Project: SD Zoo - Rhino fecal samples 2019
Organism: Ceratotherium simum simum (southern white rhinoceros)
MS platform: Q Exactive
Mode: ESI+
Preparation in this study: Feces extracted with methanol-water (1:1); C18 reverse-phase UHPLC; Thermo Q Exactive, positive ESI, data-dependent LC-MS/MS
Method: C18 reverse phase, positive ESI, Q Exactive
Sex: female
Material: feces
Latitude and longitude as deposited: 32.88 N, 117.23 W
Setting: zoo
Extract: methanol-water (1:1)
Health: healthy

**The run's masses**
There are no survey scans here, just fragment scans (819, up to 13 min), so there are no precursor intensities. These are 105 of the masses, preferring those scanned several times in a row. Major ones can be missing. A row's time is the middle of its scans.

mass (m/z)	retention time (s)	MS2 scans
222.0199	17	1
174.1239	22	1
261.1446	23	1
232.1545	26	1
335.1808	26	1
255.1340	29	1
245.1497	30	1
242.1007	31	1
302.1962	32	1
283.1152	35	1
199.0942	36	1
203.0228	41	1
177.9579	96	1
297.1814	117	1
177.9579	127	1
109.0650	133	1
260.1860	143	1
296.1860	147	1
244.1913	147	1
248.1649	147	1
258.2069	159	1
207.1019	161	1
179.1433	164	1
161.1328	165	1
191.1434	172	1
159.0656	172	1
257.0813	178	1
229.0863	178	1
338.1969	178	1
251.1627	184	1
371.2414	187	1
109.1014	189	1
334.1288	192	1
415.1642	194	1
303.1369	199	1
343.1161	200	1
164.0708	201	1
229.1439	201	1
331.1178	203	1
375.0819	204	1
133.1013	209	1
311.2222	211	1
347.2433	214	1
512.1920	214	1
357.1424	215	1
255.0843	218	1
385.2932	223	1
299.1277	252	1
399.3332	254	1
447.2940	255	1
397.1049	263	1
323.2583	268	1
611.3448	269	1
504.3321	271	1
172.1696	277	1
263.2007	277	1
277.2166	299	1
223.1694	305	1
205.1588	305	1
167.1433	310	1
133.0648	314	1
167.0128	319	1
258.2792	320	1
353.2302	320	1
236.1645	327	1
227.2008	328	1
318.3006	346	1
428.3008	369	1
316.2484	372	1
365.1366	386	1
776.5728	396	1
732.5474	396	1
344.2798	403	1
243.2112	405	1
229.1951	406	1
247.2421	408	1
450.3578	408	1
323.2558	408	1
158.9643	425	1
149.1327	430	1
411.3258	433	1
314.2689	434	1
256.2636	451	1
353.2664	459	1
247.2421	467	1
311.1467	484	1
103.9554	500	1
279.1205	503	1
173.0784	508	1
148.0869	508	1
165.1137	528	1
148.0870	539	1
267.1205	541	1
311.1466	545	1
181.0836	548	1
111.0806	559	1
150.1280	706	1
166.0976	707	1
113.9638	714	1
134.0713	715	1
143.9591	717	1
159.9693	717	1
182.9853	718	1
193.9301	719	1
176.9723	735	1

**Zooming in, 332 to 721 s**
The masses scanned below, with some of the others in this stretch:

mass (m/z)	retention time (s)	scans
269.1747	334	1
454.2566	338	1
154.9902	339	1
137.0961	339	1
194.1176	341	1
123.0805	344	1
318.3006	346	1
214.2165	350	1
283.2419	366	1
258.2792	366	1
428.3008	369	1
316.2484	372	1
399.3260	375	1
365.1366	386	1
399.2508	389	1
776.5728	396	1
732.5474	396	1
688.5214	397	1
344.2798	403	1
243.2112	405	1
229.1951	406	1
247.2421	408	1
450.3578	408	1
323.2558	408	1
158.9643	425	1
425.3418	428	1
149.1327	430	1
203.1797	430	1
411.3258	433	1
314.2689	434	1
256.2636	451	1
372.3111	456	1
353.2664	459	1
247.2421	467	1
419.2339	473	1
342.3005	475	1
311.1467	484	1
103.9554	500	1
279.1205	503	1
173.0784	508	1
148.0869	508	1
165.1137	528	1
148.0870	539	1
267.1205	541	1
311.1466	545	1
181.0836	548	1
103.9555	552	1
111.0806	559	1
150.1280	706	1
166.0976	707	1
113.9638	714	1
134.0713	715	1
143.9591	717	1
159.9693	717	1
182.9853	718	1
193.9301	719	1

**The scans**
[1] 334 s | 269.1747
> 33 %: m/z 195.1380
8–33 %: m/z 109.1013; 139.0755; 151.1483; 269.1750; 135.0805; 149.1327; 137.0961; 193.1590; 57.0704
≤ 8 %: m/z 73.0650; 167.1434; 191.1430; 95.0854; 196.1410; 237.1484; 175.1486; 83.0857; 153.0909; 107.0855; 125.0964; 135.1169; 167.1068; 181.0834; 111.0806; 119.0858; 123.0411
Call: Ion C15H25O4+, likely [M+H]+ of C15H24O4; structure open.
Peak assignments: 57.0704 = C4H9+; 73.0650 = C4H9O+; 95.0854 = C7H11+; 109.1013 = C8H13+; 135.0805 = C9H11O+; 137.0961 = C9H13O+; 139.0755 = C8H11O2+; 149.1327 = C11H17+; 151.1483 = C11H19+; 167.1434 = C11H19O+; 175.1486 = C13H19+ (C2H6O4 lost); 191.1430 = C13H19O+ (C2H6O3 lost); 193.1590 = C13H21O+ (C2H4O3 lost); 195.1380 = C12H19O2+ (C3H6O2 lost); 237.1484 = C14H21O3+ (CH4O lost); 269.1750 = precursor

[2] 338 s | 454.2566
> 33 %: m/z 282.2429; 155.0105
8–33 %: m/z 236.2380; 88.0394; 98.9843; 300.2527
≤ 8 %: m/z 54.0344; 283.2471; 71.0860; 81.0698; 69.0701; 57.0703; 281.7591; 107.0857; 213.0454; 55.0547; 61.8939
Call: A weak lead: LPS O-14:1, C20H40NO8P, [M+H]+.
Peak assignments: 54.0344 = C3H4N+; 57.0703 = C4H9+; 69.0701 = C5H9+; 71.0860 = C5H11+; 81.0698 = C6H9+; 88.0394 = C3H6NO2+; 98.9843 = H4O4P+; 107.0857 = C8H11+; 155.0105 = C3H8O5P+; 236.2380 = C16H30N+; 282.2429 = C17H32NO2+

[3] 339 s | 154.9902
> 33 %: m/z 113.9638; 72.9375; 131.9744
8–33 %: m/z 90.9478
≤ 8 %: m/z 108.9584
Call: Likely inorganic or metal-containing ion.

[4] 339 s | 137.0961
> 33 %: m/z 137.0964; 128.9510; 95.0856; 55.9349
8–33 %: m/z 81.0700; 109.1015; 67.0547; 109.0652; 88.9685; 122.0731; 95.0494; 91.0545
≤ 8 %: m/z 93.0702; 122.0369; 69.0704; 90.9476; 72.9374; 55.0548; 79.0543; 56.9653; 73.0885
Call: Composition C9H13O+; not identified further.
Peak assignments: 55.0548 = C4H7+ (C5H6O lost); 67.0547 = C5H7+ (C4H6O lost); 69.0704 = C5H9+ (C4H4O lost); 79.0543 = C6H7+ (C3H6O lost); 81.0700 = C6H9+ (C3H4O lost); 91.0545 = C7H7+ (C2H6O lost); 93.0702 = C7H9+ (C2H4O lost); 95.0494 = C6H7O+ (C3H6 lost); 95.0856 = C7H11+ (C2H2O lost); 109.0652 = C7H9O+ (C2H4 lost); 109.1015 = C8H13+ (CO lost); 122.0731 = C8H10O+•; 137.0964 = precursor

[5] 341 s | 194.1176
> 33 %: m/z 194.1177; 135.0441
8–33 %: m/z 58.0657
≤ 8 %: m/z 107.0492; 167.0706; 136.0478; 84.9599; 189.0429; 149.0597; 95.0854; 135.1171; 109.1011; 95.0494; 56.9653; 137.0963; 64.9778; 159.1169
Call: Tentatively (4-carboxyphenyl)methyl-trimethylazanium, C[N+](C)(C)Cc1ccc(C(=O)O)cc1 (C11H16NO2, [M]+).
Candidates for C11H16NO2 [M]+, with the chance of each: (4-carboxyphenyl)methyl-trimethylazanium, C[N+](C)(C)Cc1ccc(C(=O)O)cc1, p=0.56; (3-carboxyphenyl)methyl-trimethylazanium, C[N+](C)(C)Cc1cccc(C(=O)O)c1, p=0.06; none of these, p=0.38
Peak assignments: 58.0657 = C3H8N+; 107.0492 = C7H7O+ (C4H9NO lost); 135.0441 = C8H7O2+ (C3H9N lost); 194.1177 = precursor

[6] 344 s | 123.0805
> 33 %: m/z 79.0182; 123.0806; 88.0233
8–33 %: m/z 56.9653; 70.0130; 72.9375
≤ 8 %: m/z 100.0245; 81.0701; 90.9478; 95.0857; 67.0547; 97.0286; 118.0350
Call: Ion C8H11O+, likely [M+H]+ of C8H10O; structure open.

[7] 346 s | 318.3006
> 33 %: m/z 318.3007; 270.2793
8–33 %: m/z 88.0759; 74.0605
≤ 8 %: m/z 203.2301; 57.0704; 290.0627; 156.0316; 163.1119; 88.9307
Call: Ion C18H40NO3+, likely [M+H]+ of C18H39NO3; structure open.
Peak assignments: 57.0704 = C4H9+; 74.0605 = C3H8NO+; 88.0759 = C4H10NO+; 270.2793 = C17H36NO+ (CH4O2 lost); 318.3007 = precursor

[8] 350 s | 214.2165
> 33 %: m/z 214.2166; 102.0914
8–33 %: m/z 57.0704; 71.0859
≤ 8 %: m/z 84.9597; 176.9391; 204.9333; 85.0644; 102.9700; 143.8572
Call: Ion C13H28NO+, likely [M+H]+ of C13H27NO; structure open.
Candidates for C13H27NO [M+H]+, with the chance of each: N-octylpentanamide, CCCCCCCCNC(=O)CCCC, p=0.10; none of these, p=0.90
Peak assignments: 57.0704 = C4H9+; 71.0859 = C5H11+; 102.0914 = C5H12NO+; 214.2166 = precursor

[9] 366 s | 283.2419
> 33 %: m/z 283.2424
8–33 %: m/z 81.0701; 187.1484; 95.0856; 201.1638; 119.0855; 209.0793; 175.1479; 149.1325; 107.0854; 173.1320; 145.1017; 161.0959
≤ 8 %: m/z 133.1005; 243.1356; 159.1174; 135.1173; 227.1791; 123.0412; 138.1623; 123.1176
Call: Composition C21H31+; not identified further.
Candidates for C21H34O2 [M+H-2H2O]+, with the chance of each: C=CC1CCC2C3C(O)CC4CC(O)CCC4(C)C3CCC12C, p=0.15; C=CC1CCC2C3CCC4CC(O)CCC4(C)C3CC(O)C12C, p=0.09; none of these, p=0.76
Peak assignments: 81.0701 = C6H9+; 95.0856 = C7H11+; 107.0854 = C8H11+; 119.0855 = C9H11+; 123.1176 = C9H15+; 133.1005 = C10H13+; 135.1173 = C10H15+; 145.1017 = C11H13+; 149.1325 = C11H17+; 159.1174 = C12H15+; 173.1320 = C13H17+; 175.1479 = C13H19+; 187.1484 = C14H19+ (C7H12 lost); 201.1638 = C15H21+ (C6H10 lost); 227.1791 = C17H23+ (C4H8 lost); 283.2424 = precursor

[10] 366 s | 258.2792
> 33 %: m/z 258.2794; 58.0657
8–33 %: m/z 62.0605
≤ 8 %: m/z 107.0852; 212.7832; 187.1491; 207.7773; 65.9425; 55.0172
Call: Composition C16H36NO+; not identified further.
Peak assignments: 58.0657 = C3H8N+; 62.0605 = C2H8NO+; 258.2794 = precursor

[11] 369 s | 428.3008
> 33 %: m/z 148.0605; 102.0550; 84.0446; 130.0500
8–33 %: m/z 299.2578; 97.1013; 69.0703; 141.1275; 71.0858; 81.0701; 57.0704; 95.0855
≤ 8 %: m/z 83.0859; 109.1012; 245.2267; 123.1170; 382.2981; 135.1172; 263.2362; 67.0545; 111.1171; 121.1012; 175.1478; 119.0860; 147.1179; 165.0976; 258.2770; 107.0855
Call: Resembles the [M+H]+ spectrum of 3-hydroxytridecanoyl glutamic acid (CCCCCCCCCCC(O)CC(=O)NC(CCC(=O)O)C(=O)O, m/z 360.2381); the precursor differs by +C5H8. Likely C23H41NO6, observed as [M+H]+. The link is tentative.
Peak assignments: 57.0704 = C4H9+; 67.0545 = C5H7+; 69.0703 = C5H9+; 81.0701 = C6H9+; 83.0859 = C6H11+; 84.0446 = C4H6NO+; 95.0855 = C7H11+; 97.1013 = C7H13+; 102.0550 = C4H8NO2+; 107.0855 = C8H11+; 109.1012 = C8H13+; 111.1171 = C8H15+; 121.1012 = C9H13+; 123.1170 = C9H15+; 130.0500 = C5H8NO3+; 135.1172 = C10H15+; 148.0605 = C5H10NO4+; 175.1478 = C13H19+; 245.2267 = C18H29+

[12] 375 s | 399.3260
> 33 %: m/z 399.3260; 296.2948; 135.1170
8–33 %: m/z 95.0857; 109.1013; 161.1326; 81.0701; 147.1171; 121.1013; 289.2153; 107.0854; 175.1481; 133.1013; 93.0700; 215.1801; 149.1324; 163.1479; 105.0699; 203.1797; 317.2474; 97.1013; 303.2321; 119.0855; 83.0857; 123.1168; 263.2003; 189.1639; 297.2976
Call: Composition C27H43O2+; not identified further. Class: Steroids and steroid derivatives.
Peak assignments: 81.0701 = C6H9+; 83.0857 = C6H11+; 93.0700 = C7H9+; 95.0857 = C7H11+; 97.1013 = C7H13+; 105.0699 = C8H9+; 107.0854 = C8H11+; 109.1013 = C8H13+; 119.0855 = C9H11+; 121.1013 = C9H13+; 123.1168 = C9H15+; 133.1013 = C10H13+; 135.1170 = C10H15+; 147.1171 = C11H15+; 149.1324 = C11H17+; 161.1326 = C12H17+; 163.1479 = C12H19+; 175.1481 = C13H19+; 189.1639 = C14H21+; 203.1797 = C15H23+; 215.1801 = C16H23+; 263.2003 = C17H27O2+; 303.2321 = C20H31O2+ (C7H12 lost); 317.2474 = C21H33O2+ (C6H10 lost); 399.3260 = precursor

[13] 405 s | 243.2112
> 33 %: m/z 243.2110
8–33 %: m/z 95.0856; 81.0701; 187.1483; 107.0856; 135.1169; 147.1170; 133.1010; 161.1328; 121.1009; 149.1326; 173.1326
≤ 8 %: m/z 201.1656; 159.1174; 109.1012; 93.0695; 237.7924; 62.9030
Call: Composition C18H27+; not identified further.
Peak assignments: 81.0701 = C6H9+; 93.0695 = C7H9+; 95.0856 = C7H11+; 107.0856 = C8H11+; 109.1012 = C8H13+; 121.1009 = C9H13+; 133.1010 = C10H13+; 135.1169 = C10H15+; 147.1170 = C11H15+ (C7H12 lost); 149.1326 = C11H17+ (C7H10 lost); 159.1174 = C12H15+ (C6H12 lost); 161.1328 = C12H17+ (C6H10 lost); 173.1326 = C13H17+ (C5H10 lost); 187.1483 = C14H19+ (C4H8 lost); 243.2110 = precursor

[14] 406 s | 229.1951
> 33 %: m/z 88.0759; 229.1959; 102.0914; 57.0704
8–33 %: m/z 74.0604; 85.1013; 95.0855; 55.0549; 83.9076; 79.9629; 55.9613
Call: Composition C17H25+; not identified further. This scan alone may not settle the call.

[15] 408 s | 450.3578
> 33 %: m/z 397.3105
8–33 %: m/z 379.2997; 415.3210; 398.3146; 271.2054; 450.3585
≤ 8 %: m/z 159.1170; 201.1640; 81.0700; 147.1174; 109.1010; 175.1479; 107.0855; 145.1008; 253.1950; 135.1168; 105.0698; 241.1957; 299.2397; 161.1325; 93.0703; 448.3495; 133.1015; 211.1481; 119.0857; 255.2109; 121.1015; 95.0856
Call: Ion C27H48NO4+, likely [M+NH4]+ of C27H44O4; structure open. Class: Steroids and steroid derivatives.
Candidates for C27H44O4 [M+NH4]+, with the chance of each: 3beta,7alpha-Dihydroxy-5-cholestenoate, CC(CCCC(C)C1CCC2C3C(O)C=C4CC(O)CCC4(C)C3CCC12C)C(=O)O, p=0.24; CC12CCC3C(C(CCCCCCCC(=O)O)CC4CC(=O)CCC43C)C1CCC2O, p=0.05; none of these, p=0.71
Peak assignments: 81.0700 = C6H9+; 107.0855 = C8H11+; 109.1010 = C8H13+; 145.1008 = C11H13+; 147.1174 = C11H15+; 159.1170 = C12H15+; 175.1479 = C13H19+; 201.1640 = C15H21+; 379.2997 = C27H39O+; 397.3105 = C27H41O2+ (2 H2O + NH3 lost); 415.3210 = C27H43O3+ (H2O + NH3 lost); 450.3585 = precursor

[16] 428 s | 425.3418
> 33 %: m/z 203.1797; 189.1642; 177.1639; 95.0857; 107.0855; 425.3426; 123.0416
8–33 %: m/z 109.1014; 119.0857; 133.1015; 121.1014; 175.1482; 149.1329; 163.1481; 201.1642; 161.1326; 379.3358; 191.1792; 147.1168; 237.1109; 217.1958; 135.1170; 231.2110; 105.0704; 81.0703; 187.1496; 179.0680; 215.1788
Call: Composition C29H45O2+; not identified further.
Peak assignments: 81.0703 = C6H9+; 95.0857 = C7H11+; 105.0704 = C8H9+; 107.0855 = C8H11+; 109.1014 = C8H13+; 119.0857 = C9H11+; 121.1014 = C9H13+; 133.1015 = C10H13+; 135.1170 = C10H15+; 147.1168 = C11H15+; 149.1329 = C11H17+; 161.1326 = C12H17+; 163.1481 = C12H19+; 175.1482 = C13H19+; 177.1639 = C13H21+; 189.1642 = C14H21+; 191.1792 = C14H23+; 201.1642 = C15H21+; 203.1797 = C15H23+; 215.1788 = C16H23+; 217.1958 = C16H25+; 231.2110 = C17H27+; 379.3358 = C28H43+ (CH2O2 lost); 425.3426 = precursor

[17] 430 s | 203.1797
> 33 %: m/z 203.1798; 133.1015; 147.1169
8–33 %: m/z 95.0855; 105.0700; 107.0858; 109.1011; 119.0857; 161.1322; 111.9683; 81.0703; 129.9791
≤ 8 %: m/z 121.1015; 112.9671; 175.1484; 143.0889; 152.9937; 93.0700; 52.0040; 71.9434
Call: Composition C15H23+; not identified further.
Peak assignments: 81.0703 = C6H9+; 93.0700 = C7H9+; 95.0855 = C7H11+; 105.0700 = C8H9+ (C7H14 lost); 107.0858 = C8H11+ (C7H12 lost); 109.1011 = C8H13+ (C7H10 lost); 119.0857 = C9H11+ (C6H12 lost); 121.1015 = C9H13+ (C6H10 lost); 133.1015 = C10H13+ (C5H10 lost); 147.1169 = C11H15+ (C4H8 lost); 161.1322 = C12H17+ (C3H6 lost); 175.1484 = C13H19+ (C2H4 lost); 203.1798 = precursor

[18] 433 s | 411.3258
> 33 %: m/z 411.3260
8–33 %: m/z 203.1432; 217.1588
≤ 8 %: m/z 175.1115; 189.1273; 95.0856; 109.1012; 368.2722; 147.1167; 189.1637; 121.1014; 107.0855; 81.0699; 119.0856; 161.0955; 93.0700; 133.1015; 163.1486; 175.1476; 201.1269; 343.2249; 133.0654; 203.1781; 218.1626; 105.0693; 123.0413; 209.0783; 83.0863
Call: Composition C28H43O2+; not identified further.
Peak assignments: 81.0699 = C6H9+; 83.0863 = C6H11+; 93.0700 = C7H9+; 95.0856 = C7H11+; 105.0693 = C8H9+; 107.0855 = C8H11+; 109.1012 = C8H13+; 119.0856 = C9H11+; 121.1014 = C9H13+; 133.0654 = C9H9O+; 133.1015 = C10H13+; 147.1167 = C11H15+; 161.0955 = C11H13O+; 163.1486 = C12H19+; 175.1115 = C12H15O+; 175.1476 = C13H19+; 189.1273 = C13H17O+; 189.1637 = C14H21+; 201.1269 = C14H17O+; 203.1432 = C14H19O+; 217.1588 = C15H21O+; 368.2722 = C25H36O2+•; 411.3260 = precursor

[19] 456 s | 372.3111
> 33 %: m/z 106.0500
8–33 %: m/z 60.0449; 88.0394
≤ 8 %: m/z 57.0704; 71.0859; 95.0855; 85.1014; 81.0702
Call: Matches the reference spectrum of Ser-C18:0. Formula C21H41NO4, ion [M+H]+, structure CCCCCCCCCCCCCCCCCC(=O)NC(CO)C(=O)O. Branching and double-bond position are not determined by this spectrum.
Peak assignments: 57.0704 = C4H9+; 60.0449 = C2H6NO+; 71.0859 = C5H11+; 81.0702 = C6H9+; 85.1014 = C6H13+; 88.0394 = C3H6NO2+; 95.0855 = C7H11+; 106.0500 = C3H8NO3+

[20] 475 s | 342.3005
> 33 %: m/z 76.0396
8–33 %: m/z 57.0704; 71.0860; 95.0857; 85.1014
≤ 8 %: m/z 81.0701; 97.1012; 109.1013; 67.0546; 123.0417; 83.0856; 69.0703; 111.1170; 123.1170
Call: Tentative: N-Stearoylglycine (C20H39NO3, [M+H]+), C(=O)(CCCCCCCCCCCCCCCCC)NCC(=O)O, or a close isomer. The spectrum does not place double bonds or branches. (Organic acids and derivatives > Carboxylic acids and derivatives).
Peak assignments: 57.0704 = C4H9+; 67.0546 = C5H7+; 69.0703 = C5H9+; 71.0860 = C5H11+; 76.0396 = C2H6NO2+; 81.0701 = C6H9+; 83.0856 = C6H11+; 85.1014 = C6H13+; 95.0857 = C7H11+; 97.1012 = C7H13+; 109.1013 = C8H13+; 111.1170 = C8H15+; 123.1170 = C9H15+

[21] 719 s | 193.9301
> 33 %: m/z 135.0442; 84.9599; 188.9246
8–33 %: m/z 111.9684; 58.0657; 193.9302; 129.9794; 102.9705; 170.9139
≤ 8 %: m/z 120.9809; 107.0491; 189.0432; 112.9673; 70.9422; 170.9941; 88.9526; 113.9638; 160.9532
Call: No confident match or formula.

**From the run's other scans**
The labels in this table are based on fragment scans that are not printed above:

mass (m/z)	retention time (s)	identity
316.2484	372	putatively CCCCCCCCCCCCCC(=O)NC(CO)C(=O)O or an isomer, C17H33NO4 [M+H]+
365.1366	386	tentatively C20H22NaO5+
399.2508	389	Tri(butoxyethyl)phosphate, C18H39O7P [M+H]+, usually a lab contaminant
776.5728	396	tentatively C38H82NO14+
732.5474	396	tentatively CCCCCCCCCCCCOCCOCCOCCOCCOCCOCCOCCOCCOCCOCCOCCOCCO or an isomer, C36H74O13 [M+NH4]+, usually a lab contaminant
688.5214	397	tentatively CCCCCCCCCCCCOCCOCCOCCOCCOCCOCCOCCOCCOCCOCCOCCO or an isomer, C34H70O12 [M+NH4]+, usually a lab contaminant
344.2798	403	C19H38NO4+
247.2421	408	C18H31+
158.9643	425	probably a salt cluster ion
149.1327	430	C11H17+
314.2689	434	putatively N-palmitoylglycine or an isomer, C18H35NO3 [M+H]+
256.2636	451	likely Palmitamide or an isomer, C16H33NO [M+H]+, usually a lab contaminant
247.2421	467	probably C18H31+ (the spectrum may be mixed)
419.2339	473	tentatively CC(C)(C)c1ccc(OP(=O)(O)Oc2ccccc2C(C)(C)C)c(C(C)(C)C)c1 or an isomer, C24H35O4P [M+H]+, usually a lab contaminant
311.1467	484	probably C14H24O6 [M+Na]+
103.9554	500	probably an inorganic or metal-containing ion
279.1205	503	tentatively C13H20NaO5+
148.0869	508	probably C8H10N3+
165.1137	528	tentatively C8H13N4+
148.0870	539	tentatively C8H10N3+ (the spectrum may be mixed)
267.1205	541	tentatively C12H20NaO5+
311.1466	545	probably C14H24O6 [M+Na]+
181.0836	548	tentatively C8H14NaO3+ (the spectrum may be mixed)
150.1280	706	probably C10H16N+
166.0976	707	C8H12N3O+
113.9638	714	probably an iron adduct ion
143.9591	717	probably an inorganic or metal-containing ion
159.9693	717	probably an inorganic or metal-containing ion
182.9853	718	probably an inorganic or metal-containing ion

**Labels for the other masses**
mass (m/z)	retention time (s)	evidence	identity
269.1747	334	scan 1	probably C15H24O4 [M+H]+
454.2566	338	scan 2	tentatively LPS O-14:1, C20H40NO8P [M+H]+
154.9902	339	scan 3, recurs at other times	probably an inorganic or metal-containing ion (perhaps background, or a peak's tail)
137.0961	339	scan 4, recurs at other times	C9H13O+ (perhaps background, or a peak's tail)
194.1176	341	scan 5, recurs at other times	tentatively (4-carboxyphenyl)methyl-trimethylazanium, C11H16NO2 [M]+, usually a lab contaminant (perhaps background, or a peak's tail)
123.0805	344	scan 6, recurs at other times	probably C8H10O [M+H]+ (perhaps background, or a peak's tail)
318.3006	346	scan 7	probably C18H39NO3 [M+H]+
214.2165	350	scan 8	probably C13H27NO [M+H]+
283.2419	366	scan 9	C21H31+
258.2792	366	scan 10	C16H36NO+
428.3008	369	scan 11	probably C23H41NO6 [M+H]+
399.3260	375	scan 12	C27H43O2+
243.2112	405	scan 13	C18H27+
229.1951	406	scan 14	probably C17H25+
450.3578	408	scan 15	probably C27H44O4 [M+NH4]+
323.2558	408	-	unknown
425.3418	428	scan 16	C29H45O2+
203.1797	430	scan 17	C15H23+
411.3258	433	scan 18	C28H43O2+
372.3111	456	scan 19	putatively Ser-C18:0 or an isomer, C21H41NO4 [M+H]+
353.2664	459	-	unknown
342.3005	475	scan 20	tentatively N-Stearoylglycine or an isomer, C20H39NO3 [M+H]+
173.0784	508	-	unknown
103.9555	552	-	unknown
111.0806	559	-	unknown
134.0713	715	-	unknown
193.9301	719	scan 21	unknown